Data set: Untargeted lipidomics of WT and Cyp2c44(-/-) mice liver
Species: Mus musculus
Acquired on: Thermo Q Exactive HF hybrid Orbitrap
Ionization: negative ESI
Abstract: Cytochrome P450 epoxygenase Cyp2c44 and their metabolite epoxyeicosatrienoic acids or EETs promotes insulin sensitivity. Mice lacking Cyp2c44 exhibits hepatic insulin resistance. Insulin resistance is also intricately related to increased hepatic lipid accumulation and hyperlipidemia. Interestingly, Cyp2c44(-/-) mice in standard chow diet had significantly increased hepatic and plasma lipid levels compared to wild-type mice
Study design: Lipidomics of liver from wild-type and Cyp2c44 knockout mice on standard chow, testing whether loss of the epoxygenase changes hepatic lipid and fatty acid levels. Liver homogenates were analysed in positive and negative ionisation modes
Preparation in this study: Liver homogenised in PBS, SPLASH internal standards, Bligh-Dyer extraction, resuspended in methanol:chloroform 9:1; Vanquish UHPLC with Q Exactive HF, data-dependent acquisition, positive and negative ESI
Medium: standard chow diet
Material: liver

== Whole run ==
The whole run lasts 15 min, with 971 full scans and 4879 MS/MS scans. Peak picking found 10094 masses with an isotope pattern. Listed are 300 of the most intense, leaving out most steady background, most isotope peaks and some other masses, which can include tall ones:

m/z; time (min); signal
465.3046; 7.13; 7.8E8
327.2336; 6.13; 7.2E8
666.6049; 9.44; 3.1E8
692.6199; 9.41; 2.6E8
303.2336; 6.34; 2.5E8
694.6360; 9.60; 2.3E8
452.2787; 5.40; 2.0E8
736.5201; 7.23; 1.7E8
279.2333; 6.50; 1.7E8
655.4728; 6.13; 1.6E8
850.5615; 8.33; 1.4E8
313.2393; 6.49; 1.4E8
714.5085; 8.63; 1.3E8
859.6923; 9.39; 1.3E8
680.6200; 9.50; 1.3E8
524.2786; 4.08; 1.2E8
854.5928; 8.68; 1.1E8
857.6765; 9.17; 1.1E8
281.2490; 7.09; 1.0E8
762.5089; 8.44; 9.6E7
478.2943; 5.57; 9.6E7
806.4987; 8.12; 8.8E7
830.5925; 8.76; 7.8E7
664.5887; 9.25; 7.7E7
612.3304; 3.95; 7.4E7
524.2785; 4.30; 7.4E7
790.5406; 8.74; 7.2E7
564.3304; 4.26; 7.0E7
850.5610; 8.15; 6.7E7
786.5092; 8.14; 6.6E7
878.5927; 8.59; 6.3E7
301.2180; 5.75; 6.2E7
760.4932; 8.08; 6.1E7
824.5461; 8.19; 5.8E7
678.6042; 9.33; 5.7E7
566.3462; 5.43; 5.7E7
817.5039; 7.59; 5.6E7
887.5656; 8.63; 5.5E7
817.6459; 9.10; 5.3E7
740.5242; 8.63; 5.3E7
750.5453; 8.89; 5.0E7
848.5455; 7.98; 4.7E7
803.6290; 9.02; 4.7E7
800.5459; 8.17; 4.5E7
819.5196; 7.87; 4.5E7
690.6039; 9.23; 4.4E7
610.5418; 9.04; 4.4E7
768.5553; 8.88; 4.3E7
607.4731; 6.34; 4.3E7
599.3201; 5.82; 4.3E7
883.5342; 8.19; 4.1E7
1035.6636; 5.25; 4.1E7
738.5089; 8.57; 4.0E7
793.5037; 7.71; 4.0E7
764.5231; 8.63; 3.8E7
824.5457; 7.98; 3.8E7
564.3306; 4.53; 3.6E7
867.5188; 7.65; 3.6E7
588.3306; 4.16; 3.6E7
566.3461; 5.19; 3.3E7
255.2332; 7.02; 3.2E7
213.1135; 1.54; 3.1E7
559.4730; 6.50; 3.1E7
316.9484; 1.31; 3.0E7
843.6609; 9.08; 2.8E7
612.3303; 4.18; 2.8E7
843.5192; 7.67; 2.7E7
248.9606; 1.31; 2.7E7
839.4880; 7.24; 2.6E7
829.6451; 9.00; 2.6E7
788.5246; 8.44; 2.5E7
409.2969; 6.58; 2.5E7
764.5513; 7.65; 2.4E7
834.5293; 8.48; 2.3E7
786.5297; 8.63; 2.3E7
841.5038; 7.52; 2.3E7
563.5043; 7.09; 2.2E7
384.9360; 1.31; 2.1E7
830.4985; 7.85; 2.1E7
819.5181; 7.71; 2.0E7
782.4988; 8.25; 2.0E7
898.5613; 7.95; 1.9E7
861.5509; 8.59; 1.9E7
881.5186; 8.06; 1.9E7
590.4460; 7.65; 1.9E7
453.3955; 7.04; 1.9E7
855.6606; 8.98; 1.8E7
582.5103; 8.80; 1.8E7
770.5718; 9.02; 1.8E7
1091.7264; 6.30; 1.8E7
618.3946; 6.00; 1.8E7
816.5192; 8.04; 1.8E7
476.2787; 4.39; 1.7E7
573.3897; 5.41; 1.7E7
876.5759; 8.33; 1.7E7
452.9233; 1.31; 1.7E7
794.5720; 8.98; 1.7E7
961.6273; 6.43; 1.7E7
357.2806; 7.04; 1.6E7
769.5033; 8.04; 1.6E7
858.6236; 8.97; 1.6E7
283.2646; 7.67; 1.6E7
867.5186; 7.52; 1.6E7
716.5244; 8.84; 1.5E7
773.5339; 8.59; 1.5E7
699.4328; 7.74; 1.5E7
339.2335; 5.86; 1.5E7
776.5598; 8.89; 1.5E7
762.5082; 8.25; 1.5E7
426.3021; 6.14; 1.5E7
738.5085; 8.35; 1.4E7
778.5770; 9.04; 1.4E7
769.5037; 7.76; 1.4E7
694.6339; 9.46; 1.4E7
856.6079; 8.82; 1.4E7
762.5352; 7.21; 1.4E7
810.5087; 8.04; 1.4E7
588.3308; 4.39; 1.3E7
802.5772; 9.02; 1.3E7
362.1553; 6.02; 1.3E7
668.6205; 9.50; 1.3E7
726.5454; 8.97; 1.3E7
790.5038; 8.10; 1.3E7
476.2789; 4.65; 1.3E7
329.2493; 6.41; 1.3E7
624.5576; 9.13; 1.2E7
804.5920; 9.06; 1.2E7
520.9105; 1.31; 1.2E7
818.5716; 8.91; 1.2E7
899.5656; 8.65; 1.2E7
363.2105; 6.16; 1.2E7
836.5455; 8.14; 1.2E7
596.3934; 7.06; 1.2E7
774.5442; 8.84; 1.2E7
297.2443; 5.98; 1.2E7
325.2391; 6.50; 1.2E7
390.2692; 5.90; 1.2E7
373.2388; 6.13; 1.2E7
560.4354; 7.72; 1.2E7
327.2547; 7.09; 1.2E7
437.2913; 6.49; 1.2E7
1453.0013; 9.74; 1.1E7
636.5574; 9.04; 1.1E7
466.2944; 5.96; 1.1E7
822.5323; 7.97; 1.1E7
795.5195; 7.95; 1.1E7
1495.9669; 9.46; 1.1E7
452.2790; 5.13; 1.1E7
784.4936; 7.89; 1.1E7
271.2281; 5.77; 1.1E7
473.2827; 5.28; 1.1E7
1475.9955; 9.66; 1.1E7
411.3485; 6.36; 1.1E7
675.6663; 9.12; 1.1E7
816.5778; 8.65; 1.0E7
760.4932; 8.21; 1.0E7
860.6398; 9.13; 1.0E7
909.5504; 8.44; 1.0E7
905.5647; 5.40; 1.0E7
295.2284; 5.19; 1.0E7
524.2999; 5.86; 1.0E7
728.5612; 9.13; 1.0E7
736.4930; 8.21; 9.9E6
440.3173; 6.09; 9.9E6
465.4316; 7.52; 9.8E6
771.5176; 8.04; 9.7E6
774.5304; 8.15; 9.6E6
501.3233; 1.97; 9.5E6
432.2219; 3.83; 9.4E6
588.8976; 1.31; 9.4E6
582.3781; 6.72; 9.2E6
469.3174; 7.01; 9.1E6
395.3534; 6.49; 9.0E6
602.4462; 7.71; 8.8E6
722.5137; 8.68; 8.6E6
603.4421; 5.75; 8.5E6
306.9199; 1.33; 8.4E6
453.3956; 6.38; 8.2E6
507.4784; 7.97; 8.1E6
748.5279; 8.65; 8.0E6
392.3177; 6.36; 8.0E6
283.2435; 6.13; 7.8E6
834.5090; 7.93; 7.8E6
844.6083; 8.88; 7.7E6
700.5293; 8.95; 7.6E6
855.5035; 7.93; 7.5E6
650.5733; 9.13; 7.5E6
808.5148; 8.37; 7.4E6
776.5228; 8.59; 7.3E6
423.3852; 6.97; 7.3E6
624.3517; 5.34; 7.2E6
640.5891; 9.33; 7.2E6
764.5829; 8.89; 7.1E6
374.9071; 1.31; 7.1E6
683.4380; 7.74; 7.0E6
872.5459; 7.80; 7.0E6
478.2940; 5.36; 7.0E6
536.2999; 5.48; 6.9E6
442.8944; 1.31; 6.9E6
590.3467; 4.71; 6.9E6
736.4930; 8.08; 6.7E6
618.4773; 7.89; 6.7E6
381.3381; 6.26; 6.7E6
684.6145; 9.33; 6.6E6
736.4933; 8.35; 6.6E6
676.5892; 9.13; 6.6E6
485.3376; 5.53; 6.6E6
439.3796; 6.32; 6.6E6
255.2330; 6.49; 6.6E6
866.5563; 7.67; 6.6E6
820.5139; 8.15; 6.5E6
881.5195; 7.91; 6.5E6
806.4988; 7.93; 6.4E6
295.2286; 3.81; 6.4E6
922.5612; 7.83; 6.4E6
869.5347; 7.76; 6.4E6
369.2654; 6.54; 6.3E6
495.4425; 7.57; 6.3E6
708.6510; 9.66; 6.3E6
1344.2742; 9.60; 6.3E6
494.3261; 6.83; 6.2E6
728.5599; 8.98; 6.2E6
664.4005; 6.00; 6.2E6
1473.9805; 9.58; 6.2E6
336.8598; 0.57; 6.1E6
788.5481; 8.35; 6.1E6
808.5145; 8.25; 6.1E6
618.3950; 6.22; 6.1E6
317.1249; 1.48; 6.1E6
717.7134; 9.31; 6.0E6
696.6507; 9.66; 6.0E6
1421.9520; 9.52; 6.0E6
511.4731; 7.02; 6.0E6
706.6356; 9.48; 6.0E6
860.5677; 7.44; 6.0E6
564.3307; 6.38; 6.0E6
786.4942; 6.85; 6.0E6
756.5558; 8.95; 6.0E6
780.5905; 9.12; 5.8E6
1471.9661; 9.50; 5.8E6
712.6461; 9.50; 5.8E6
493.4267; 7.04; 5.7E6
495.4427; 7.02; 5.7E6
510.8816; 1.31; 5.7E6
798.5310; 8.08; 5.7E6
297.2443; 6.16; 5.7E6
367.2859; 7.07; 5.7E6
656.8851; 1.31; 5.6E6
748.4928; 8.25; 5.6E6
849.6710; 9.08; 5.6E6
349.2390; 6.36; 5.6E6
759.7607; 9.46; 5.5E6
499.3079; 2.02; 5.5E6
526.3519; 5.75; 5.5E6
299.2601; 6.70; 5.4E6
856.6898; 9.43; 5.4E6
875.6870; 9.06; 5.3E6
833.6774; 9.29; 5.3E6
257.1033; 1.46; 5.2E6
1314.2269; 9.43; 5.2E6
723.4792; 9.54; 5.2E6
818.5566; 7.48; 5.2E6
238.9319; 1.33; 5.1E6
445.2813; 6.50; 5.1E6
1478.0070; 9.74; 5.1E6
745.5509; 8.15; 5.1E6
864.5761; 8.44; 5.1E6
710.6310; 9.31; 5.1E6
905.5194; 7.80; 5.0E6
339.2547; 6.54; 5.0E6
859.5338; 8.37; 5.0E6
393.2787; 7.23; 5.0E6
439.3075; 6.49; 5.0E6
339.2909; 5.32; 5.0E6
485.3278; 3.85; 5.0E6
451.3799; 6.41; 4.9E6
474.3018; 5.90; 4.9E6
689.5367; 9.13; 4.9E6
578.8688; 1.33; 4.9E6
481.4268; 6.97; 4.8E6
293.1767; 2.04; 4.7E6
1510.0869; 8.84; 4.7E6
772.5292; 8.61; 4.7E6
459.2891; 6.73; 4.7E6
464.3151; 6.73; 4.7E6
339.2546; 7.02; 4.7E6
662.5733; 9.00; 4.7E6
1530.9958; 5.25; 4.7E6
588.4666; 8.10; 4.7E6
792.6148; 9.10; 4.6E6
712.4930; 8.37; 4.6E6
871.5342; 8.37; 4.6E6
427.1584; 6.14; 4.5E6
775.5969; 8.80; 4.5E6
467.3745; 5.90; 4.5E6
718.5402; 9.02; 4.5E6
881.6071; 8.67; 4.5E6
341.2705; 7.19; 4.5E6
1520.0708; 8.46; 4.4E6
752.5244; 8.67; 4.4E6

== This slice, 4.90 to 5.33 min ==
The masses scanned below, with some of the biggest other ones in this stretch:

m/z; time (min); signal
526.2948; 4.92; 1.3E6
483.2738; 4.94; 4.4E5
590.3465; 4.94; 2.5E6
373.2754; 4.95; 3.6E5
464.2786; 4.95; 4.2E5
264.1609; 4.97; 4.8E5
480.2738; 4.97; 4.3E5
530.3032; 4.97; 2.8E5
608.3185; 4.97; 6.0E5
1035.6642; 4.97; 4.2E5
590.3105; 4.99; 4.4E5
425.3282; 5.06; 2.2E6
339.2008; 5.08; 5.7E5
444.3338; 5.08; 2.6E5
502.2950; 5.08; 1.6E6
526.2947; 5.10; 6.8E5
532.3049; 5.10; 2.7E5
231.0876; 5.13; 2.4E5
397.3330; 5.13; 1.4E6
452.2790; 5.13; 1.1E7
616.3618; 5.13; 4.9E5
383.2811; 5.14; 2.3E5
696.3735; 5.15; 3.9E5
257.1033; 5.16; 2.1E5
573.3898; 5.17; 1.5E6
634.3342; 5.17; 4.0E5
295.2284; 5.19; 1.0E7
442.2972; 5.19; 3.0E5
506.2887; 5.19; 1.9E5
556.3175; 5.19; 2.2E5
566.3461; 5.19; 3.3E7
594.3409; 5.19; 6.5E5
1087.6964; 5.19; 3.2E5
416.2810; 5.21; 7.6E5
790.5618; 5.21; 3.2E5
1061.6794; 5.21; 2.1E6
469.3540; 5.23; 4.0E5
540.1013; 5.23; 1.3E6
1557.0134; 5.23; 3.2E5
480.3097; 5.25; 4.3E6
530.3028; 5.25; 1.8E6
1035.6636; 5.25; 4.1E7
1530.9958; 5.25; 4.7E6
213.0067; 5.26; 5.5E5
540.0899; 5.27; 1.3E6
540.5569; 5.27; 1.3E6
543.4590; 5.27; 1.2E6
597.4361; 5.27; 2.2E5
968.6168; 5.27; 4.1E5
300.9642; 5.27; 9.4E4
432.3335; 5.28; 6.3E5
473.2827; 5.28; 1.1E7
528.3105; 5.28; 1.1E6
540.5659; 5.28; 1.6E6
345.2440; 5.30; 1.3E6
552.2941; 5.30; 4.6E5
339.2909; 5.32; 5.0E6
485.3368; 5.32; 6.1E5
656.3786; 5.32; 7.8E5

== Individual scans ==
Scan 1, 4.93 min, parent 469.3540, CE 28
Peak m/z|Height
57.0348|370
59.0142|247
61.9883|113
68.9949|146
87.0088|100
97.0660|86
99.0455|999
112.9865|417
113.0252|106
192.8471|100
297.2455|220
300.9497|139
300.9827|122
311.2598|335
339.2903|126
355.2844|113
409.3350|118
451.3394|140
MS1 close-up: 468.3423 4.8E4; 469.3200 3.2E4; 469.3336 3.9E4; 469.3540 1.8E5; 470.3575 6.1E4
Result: Best ion formula, uncertain: C27H49O6-. Estimated probability 0.80.
Peak formulas, by exact mass:
57.0348 = C3H5O-
59.0142 = C2H3O2-
87.0088 = C3H3O3-
97.0660 = C6H9O-
99.0455 = C5H7O2-
113.0252 = C5H5O3-
311.2598 = C19H35O3-
339.2903 = C21H39O3-

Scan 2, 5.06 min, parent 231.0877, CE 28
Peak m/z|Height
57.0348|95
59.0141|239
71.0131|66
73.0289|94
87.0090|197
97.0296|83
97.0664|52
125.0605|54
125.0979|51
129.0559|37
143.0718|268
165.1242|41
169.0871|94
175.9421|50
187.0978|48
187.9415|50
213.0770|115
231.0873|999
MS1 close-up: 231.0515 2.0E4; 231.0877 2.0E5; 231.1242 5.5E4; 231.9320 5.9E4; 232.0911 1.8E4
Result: The ion is C10H15O6-. Estimated probability 1.00.
Peak formulas, by exact mass:
57.0348 = C3H5O-
59.0141 = C2H3O2-
71.0131 = C3H3O2-
73.0289 = C3H5O2-
87.0090 = C3H3O3-
97.0296 = C5H5O2-
97.0664 = C6H9O-
125.0605 = C7H9O2-
125.0979 = C8H13O-
129.0559 = C6H9O3-
143.0718 = C7H11O3- (C3H4O3 lost)
169.0871 = C9H13O3- (CH2O3 lost)
187.0978 = C9H15O4- (CO2 lost)
213.0770 = C10H13O5- (H2O lost)
231.0873 = C10H15O6- (precursor)

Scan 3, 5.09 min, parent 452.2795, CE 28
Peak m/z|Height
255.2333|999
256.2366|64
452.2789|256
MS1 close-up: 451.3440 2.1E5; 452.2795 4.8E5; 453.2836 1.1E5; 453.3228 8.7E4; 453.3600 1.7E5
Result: lysophosphatidylethanolamine; LPE 16:0; C21H44NO7P; [M-H]-.
Peak formulas, by exact mass:
255.2333 = C16H31O2-
452.2789 = C21H43NO7P- (precursor)

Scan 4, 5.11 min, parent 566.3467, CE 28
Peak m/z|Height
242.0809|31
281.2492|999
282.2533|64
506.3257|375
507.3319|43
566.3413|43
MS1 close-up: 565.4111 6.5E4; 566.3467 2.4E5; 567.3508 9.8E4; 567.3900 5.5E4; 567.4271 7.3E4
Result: [M+HCOO]- of LPC 18:1, C26H52NO7P (rule-based lipid annotation). Double-bond position and branching are not determined.
Peak formulas, by exact mass:
281.2492 = C18H33O2-
506.3257 = C25H49NO7P- (C2H4O2 lost)
566.3413 = C27H53NO9P- (precursor)

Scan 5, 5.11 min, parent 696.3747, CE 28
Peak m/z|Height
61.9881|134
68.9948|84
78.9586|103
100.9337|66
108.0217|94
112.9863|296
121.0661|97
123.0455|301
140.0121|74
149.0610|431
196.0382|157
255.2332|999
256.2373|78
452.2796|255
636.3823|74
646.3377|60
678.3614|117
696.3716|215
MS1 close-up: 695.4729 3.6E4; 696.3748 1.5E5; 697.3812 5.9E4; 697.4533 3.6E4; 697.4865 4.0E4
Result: Best ion formula, uncertain: C32H59NO13P-. This ion alone may not settle the call. Estimated probability 0.83.
Peak formulas, by exact mass:
78.9586 = O3P-
121.0661 = C8H9O-
123.0455 = C7H7O2-
140.0121 = C2H7NO4P-
149.0610 = C9H9O2-
196.0382 = C5H11NO5P-
255.2332 = C16H31O2-
452.2796 = C21H43NO7P-
646.3377 = C31H53NO11P-
678.3614 = C32H57NO12P- (H2O lost)
696.3716 = C32H59NO13P- (precursor)

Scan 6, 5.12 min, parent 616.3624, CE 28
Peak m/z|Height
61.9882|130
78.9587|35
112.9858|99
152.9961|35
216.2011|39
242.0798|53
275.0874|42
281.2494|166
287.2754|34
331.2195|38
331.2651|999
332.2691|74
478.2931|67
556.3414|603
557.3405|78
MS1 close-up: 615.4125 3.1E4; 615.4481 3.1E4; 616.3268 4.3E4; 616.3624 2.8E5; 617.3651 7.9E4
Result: Level 3: LPC 22:4 | C30H54NO7P | [M+HCOO]-.
Peak formulas, by exact mass:
242.0798 = C7H17NO6P-
281.2494 = C18H33O2-
331.2651 = C22H35O2-
478.2931 = C23H45NO7P-
556.3414 = C29H51NO7P- (C2H4O2 lost)

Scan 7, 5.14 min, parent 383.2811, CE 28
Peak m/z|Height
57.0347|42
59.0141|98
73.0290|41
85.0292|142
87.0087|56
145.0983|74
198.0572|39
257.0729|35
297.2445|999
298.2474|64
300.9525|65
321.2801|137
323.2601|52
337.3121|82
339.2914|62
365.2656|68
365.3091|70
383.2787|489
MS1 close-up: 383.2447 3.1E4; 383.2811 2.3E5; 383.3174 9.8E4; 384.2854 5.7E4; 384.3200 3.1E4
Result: Best ion formula, uncertain: C22H39O5-. Estimated probability 0.73.
Peak formulas, by exact mass:
57.0347 = C3H5O-
59.0141 = C2H3O2-
73.0290 = C3H5O2-
85.0292 = C4H5O2-
87.0087 = C3H3O3-
297.2445 = C18H33O3- (C4H6O2 lost)
321.2801 = C21H37O2- (CH2O3 lost)
323.2601 = C20H35O3- (C2H4O2 lost)
339.2914 = C21H39O3- (CO2 lost)
383.2787 = C22H39O5- (precursor)

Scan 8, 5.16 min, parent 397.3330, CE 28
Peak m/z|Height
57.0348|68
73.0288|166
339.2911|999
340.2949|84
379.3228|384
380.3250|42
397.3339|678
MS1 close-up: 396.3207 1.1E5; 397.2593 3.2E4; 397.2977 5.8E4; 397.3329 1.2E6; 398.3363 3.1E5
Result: The ion is C24H45O4-. Estimated probability 1.00.
Peak formulas, by exact mass:
57.0348 = C3H5O-
73.0288 = C3H5O2-
339.2911 = C21H39O3- (C3H6O lost)
379.3228 = C24H43O3- (H2O lost)
397.3339 = C24H45O4- (precursor)

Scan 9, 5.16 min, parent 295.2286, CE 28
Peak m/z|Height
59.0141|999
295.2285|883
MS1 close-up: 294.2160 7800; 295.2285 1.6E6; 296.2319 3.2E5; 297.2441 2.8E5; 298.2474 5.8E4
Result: The ion is C18H31O3-. Estimated probability 0.99.
Peak formulas, by exact mass:
59.0141 = C2H3O2-
295.2285 = C18H31O3- (precursor)

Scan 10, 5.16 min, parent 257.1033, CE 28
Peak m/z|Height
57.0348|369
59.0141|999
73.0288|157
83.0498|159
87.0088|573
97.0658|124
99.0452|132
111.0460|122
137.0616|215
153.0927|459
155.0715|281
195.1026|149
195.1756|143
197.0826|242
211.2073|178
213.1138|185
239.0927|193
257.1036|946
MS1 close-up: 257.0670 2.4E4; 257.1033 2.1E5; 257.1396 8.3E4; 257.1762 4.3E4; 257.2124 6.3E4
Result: The ion is C12H17O6-. Estimated probability 0.99.
Peak formulas, by exact mass:
57.0348 = C3H5O-
59.0141 = C2H3O2-
73.0288 = C3H5O2-
83.0498 = C5H7O-
87.0088 = C3H3O3-
97.0658 = C6H9O-
99.0452 = C5H7O2-
111.0460 = C6H7O2-
137.0616 = C8H9O2-
153.0927 = C9H13O2-
155.0715 = C8H11O3-
195.1026 = C11H15O3- (CH2O3 lost)
197.0826 = C10H13O4- (C2H4O2 lost)
213.1138 = C11H17O4- (CO2 lost)
239.0927 = C12H15O5- (H2O lost)
257.1036 = C12H17O6- (precursor)

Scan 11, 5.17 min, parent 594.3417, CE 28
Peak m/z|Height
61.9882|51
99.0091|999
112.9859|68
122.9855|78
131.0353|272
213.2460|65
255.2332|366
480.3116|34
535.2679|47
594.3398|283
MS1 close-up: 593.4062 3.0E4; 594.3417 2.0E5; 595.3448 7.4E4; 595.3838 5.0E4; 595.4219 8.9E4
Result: Likely the lipid PC 20:1;O2 (C28H54NO10P, [M-H]-). Estimated probability 0.76.
Peak formulas, by exact mass:
99.0091 = C4H3O3-
122.9855 = C2H4O4P-
131.0353 = C5H7O4-
255.2332 = C16H31O2-
535.2679 = C25H44O10P- (C3H9N lost)
594.3398 = C28H53NO10P- (precursor)

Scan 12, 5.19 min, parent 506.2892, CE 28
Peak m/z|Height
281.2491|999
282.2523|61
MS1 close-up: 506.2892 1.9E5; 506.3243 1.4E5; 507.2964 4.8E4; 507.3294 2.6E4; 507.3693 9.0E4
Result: Likely formula C24H46NO8P ([M-H]-, ion C24H45NO8P-). Estimated probability 0.72. Likely class: Glycerophospholipids.
Ranked candidates for C24H46NO8P [M-H]-:
CCCCCCCCC=CCCCCCCCC(=O)OCC(O)COP(=O)(O)OCCNC=O (in silico) 0.07
CCCCCCCCC=CCCCCCCCC(=O)OCC(C)OP(=O)(O)OCC(N)C(=O)O 0.04
other 0.89
Peak formulas, by exact mass:
281.2491 = C18H33O2-

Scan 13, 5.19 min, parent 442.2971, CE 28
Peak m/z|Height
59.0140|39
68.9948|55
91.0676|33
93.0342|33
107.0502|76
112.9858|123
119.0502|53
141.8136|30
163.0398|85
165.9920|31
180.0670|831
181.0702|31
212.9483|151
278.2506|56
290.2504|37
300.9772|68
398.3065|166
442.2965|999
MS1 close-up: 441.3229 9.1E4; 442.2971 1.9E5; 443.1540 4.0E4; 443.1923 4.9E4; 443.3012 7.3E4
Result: A weak lead: FA 18:2 amide of tyrosine, C27H41NO4, [M-H]-. Estimated probability 0.67.
Peak formulas, by exact mass:
59.0140 = C2H3O2-
107.0502 = C7H7O-
119.0502 = C8H7O-
163.0398 = C9H7O3-
180.0670 = C9H10NO3-
290.2504 = C19H32NO-
398.3065 = C26H40NO2- (CO2 lost)
442.2965 = C27H40NO4- (precursor)

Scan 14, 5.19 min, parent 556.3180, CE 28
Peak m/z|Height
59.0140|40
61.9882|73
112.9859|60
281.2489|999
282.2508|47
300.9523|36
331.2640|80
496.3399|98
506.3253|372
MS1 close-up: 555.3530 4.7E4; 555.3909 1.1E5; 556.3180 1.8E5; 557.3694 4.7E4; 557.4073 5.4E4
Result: Comes out with scan 4, and together they fit one molecule, C26H52NO7P, as [M+HCOO]- there and [M+Cl]- here. A weak lead: LPC 18:1, C26H52NO7P, [M+Cl]-. Estimated probability 0.55.
Peak formulas, by exact mass:
59.0140 = C2H3O2-
281.2489 = C18H33O2-

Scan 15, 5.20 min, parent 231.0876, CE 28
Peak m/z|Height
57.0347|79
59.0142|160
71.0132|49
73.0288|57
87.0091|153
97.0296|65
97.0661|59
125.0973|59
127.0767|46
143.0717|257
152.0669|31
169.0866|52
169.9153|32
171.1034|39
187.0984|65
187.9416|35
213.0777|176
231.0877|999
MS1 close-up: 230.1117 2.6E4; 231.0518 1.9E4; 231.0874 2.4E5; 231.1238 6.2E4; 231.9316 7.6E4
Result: The ion is C10H15O6-. Estimated probability 1.00.
Peak formulas, by exact mass:
57.0347 = C3H5O-
59.0142 = C2H3O2-
71.0132 = C3H3O2-
73.0288 = C3H5O2-
87.0091 = C3H3O3-
97.0296 = C5H5O2-
97.0661 = C6H9O-
125.0973 = C8H13O-
127.0767 = C7H11O2-
143.0717 = C7H11O3- (C3H4O3 lost)
169.0866 = C9H13O3- (CH2O3 lost)
187.0984 = C9H15O4- (CO2 lost)
213.0777 = C10H13O5- (H2O lost)
231.0877 = C10H15O6- (precursor)

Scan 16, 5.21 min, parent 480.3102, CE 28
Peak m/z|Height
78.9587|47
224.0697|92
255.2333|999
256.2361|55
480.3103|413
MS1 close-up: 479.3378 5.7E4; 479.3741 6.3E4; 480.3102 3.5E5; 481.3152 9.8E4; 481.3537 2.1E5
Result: The ion is C23H47NO7P-. Estimated probability 1.00. Likely class: Glycerophospholipids.
Peak formulas, by exact mass:
78.9587 = O3P-
224.0697 = C7H15NO5P-
255.2333 = C16H31O2-
480.3103 = C23H47NO7P- (precursor)

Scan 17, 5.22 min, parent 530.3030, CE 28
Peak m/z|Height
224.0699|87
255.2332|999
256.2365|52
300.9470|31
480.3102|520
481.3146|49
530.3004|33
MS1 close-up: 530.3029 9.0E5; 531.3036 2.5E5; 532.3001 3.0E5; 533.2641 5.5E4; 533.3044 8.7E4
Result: Likely the lipid LPC 16:0 (C24H50NO7P, [M+Cl]-). Estimated probability 0.85.
Peak formulas, by exact mass:
255.2332 = C16H31O2-
530.3004 = C24H50ClNO7P- (precursor)

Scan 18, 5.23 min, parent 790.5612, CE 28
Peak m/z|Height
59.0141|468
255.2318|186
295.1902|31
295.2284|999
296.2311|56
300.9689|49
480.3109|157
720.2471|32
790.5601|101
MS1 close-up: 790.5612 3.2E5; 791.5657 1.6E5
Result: Likely formula C42H82NO10P ([M-H]-, ion C42H81NO10P-). Estimated probability 0.78. Likely class: Glycerophospholipids.
Peak formulas, by exact mass:
59.0141 = C2H3O2-
295.2284 = C18H31O3-
480.3109 = C23H47NO7P-
790.5601 = C42H81NO10P- (precursor)

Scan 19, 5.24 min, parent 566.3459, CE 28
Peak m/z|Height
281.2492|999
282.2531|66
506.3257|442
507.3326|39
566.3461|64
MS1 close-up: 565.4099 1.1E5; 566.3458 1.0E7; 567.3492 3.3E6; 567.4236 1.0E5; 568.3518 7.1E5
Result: [M+HCOO]- of LPC 18:1, C26H52NO7P (rule-based lipid annotation).
Peak formulas, by exact mass:
281.2492 = C18H33O2-
506.3257 = C25H49NO7P- (C2H4O2 lost)
566.3461 = C27H53NO9P- (precursor)

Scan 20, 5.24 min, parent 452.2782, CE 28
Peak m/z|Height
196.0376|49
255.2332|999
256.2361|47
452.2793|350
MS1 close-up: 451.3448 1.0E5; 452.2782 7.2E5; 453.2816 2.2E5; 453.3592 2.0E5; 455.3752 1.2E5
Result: [M-H]- of LPE 16:0, C21H44NO7P (rule-based lipid annotation).
Peak formulas, by exact mass:
196.0376 = C5H11NO5P-
255.2332 = C16H31O2-
452.2793 = C21H43NO7P- (precursor)

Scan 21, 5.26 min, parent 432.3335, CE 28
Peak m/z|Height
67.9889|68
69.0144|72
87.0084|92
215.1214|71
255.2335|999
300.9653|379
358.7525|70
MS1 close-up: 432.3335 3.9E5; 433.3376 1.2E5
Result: Best ion formula, uncertain: C23H46NO6-. Estimated probability 0.74.
Peak formulas, by exact mass:
87.0084 = C3H3O3-
255.2335 = C16H31O2-

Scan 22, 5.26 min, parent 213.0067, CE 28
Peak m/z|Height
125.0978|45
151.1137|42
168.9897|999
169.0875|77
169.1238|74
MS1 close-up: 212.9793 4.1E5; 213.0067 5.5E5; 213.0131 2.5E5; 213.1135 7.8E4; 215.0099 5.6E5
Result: Unknown. The spectrum may be mixed.

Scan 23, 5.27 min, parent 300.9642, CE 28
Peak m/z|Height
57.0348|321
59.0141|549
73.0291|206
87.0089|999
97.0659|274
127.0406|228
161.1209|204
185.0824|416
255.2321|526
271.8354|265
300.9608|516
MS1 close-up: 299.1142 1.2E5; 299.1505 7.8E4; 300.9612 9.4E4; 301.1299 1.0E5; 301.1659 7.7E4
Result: Low-mass fragments fit 97.0659 C6H9O-, 87.0089 C3H3O3-, 73.0291 C3H5O2-, 59.0141 C2H3O2-, 57.0348 C3H5O-.

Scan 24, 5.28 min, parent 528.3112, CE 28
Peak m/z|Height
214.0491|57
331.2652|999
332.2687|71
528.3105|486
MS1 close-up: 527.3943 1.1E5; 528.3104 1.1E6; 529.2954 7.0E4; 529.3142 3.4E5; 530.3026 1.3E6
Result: Level 3: LPE 22:4 | C27H48NO7P | [M-H]-.
Peak formulas, by exact mass:
214.0491 = C5H13NO6P-
331.2652 = C22H35O2-
528.3105 = C27H47NO7P- (precursor)

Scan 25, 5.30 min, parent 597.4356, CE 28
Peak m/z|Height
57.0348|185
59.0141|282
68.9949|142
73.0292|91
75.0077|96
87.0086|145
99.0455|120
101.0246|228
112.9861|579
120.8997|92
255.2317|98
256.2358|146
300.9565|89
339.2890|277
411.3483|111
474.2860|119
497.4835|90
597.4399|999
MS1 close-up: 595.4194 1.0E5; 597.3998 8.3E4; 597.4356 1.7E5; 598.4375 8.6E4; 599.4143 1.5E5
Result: Low-mass fragments fit 101.0246 C4H5O3-, 99.0455 C5H7O2-, 87.0086 C3H3O3-, 73.0292 C3H5O2-, 59.0141 C2H3O2-, 57.0348 C3H5O-.

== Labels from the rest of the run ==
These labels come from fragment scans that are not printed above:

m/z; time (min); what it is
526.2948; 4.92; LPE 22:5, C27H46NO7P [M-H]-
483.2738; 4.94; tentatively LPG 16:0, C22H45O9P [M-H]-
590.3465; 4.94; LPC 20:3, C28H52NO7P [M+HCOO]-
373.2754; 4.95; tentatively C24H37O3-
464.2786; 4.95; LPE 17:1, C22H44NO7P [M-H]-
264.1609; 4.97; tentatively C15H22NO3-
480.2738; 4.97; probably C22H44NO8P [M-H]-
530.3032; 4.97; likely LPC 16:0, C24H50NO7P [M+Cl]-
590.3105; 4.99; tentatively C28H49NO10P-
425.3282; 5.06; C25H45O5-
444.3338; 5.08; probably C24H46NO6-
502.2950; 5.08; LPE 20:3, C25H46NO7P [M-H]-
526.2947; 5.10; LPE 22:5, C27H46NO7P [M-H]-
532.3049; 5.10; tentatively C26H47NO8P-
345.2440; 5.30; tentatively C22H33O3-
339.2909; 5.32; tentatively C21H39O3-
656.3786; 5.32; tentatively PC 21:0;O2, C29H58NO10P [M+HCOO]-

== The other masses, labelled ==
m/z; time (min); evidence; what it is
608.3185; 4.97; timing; probably [M+CF3COO]- of the molecule that gives 530.3032 (likely LPC 16:0)
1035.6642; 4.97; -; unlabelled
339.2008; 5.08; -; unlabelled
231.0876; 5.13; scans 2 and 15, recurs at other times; C10H15O6- (perhaps background, or a peak's tail)
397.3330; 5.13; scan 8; C24H45O4-
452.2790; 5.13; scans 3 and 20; LPE 16:0, C21H44NO7P [M-H]-
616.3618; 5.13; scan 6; LPC 22:4, C30H54NO7P [M+HCOO]-
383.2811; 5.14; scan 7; tentatively C22H39O5-
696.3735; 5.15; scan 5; tentatively C32H59NO13P-
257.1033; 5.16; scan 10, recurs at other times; C12H17O6- (perhaps background, or a peak's tail)
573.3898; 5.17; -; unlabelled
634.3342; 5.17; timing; probably [M+HCOO+HCOONa]- of the molecule that gives 566.3461 (LPC 18:1)
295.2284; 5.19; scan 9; C18H31O3-
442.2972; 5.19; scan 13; tentatively FA 18:2 amide of tyrosine, C27H41NO4 [M-H]-
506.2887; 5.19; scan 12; probably C24H46NO8P [M-H]-
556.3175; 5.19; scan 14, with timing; probably [M+Cl]- of the molecule that gives 566.3461 (LPC 18:1)
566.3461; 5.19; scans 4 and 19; LPC 18:1, C26H52NO7P [M+HCOO]-
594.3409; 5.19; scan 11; likely PC 20:1;O2, C28H54NO10P [M-H]-
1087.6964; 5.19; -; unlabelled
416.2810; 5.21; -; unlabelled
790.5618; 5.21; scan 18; probably C42H82NO10P [M-H]-
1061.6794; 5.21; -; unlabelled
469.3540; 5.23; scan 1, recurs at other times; tentatively C27H49O6- (perhaps background, or a peak's tail)
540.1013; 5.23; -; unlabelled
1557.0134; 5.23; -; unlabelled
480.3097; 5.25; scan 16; C23H47NO7P-
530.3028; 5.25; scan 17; likely LPC 16:0, C24H50NO7P [M+Cl]-
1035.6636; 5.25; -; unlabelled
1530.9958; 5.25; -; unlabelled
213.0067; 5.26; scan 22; unlabelled
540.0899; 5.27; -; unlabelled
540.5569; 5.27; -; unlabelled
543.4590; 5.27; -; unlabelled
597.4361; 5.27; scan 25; unlabelled
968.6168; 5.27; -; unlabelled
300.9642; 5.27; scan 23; unlabelled
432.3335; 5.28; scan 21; tentatively C23H46NO6-
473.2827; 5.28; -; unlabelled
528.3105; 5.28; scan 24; LPE 22:4, C27H48NO7P [M-H]-
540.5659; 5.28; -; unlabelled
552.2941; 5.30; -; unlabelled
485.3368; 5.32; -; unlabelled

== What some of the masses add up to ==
- At 4.97 min, 2 masses probably come from one molecule, likely LPC 16:0 (C24H50NO7P): 530.3032 [M+Cl]- and 608.3185 [M+CF3COO]-.
- At 5.19 min, 3 masses probably come from one molecule, LPC 18:1 (C26H52NO7P): 566.3461 [M+HCOO]-, 556.3175 [M+Cl]- and 634.3342 [M+HCOO+HCOONa]-.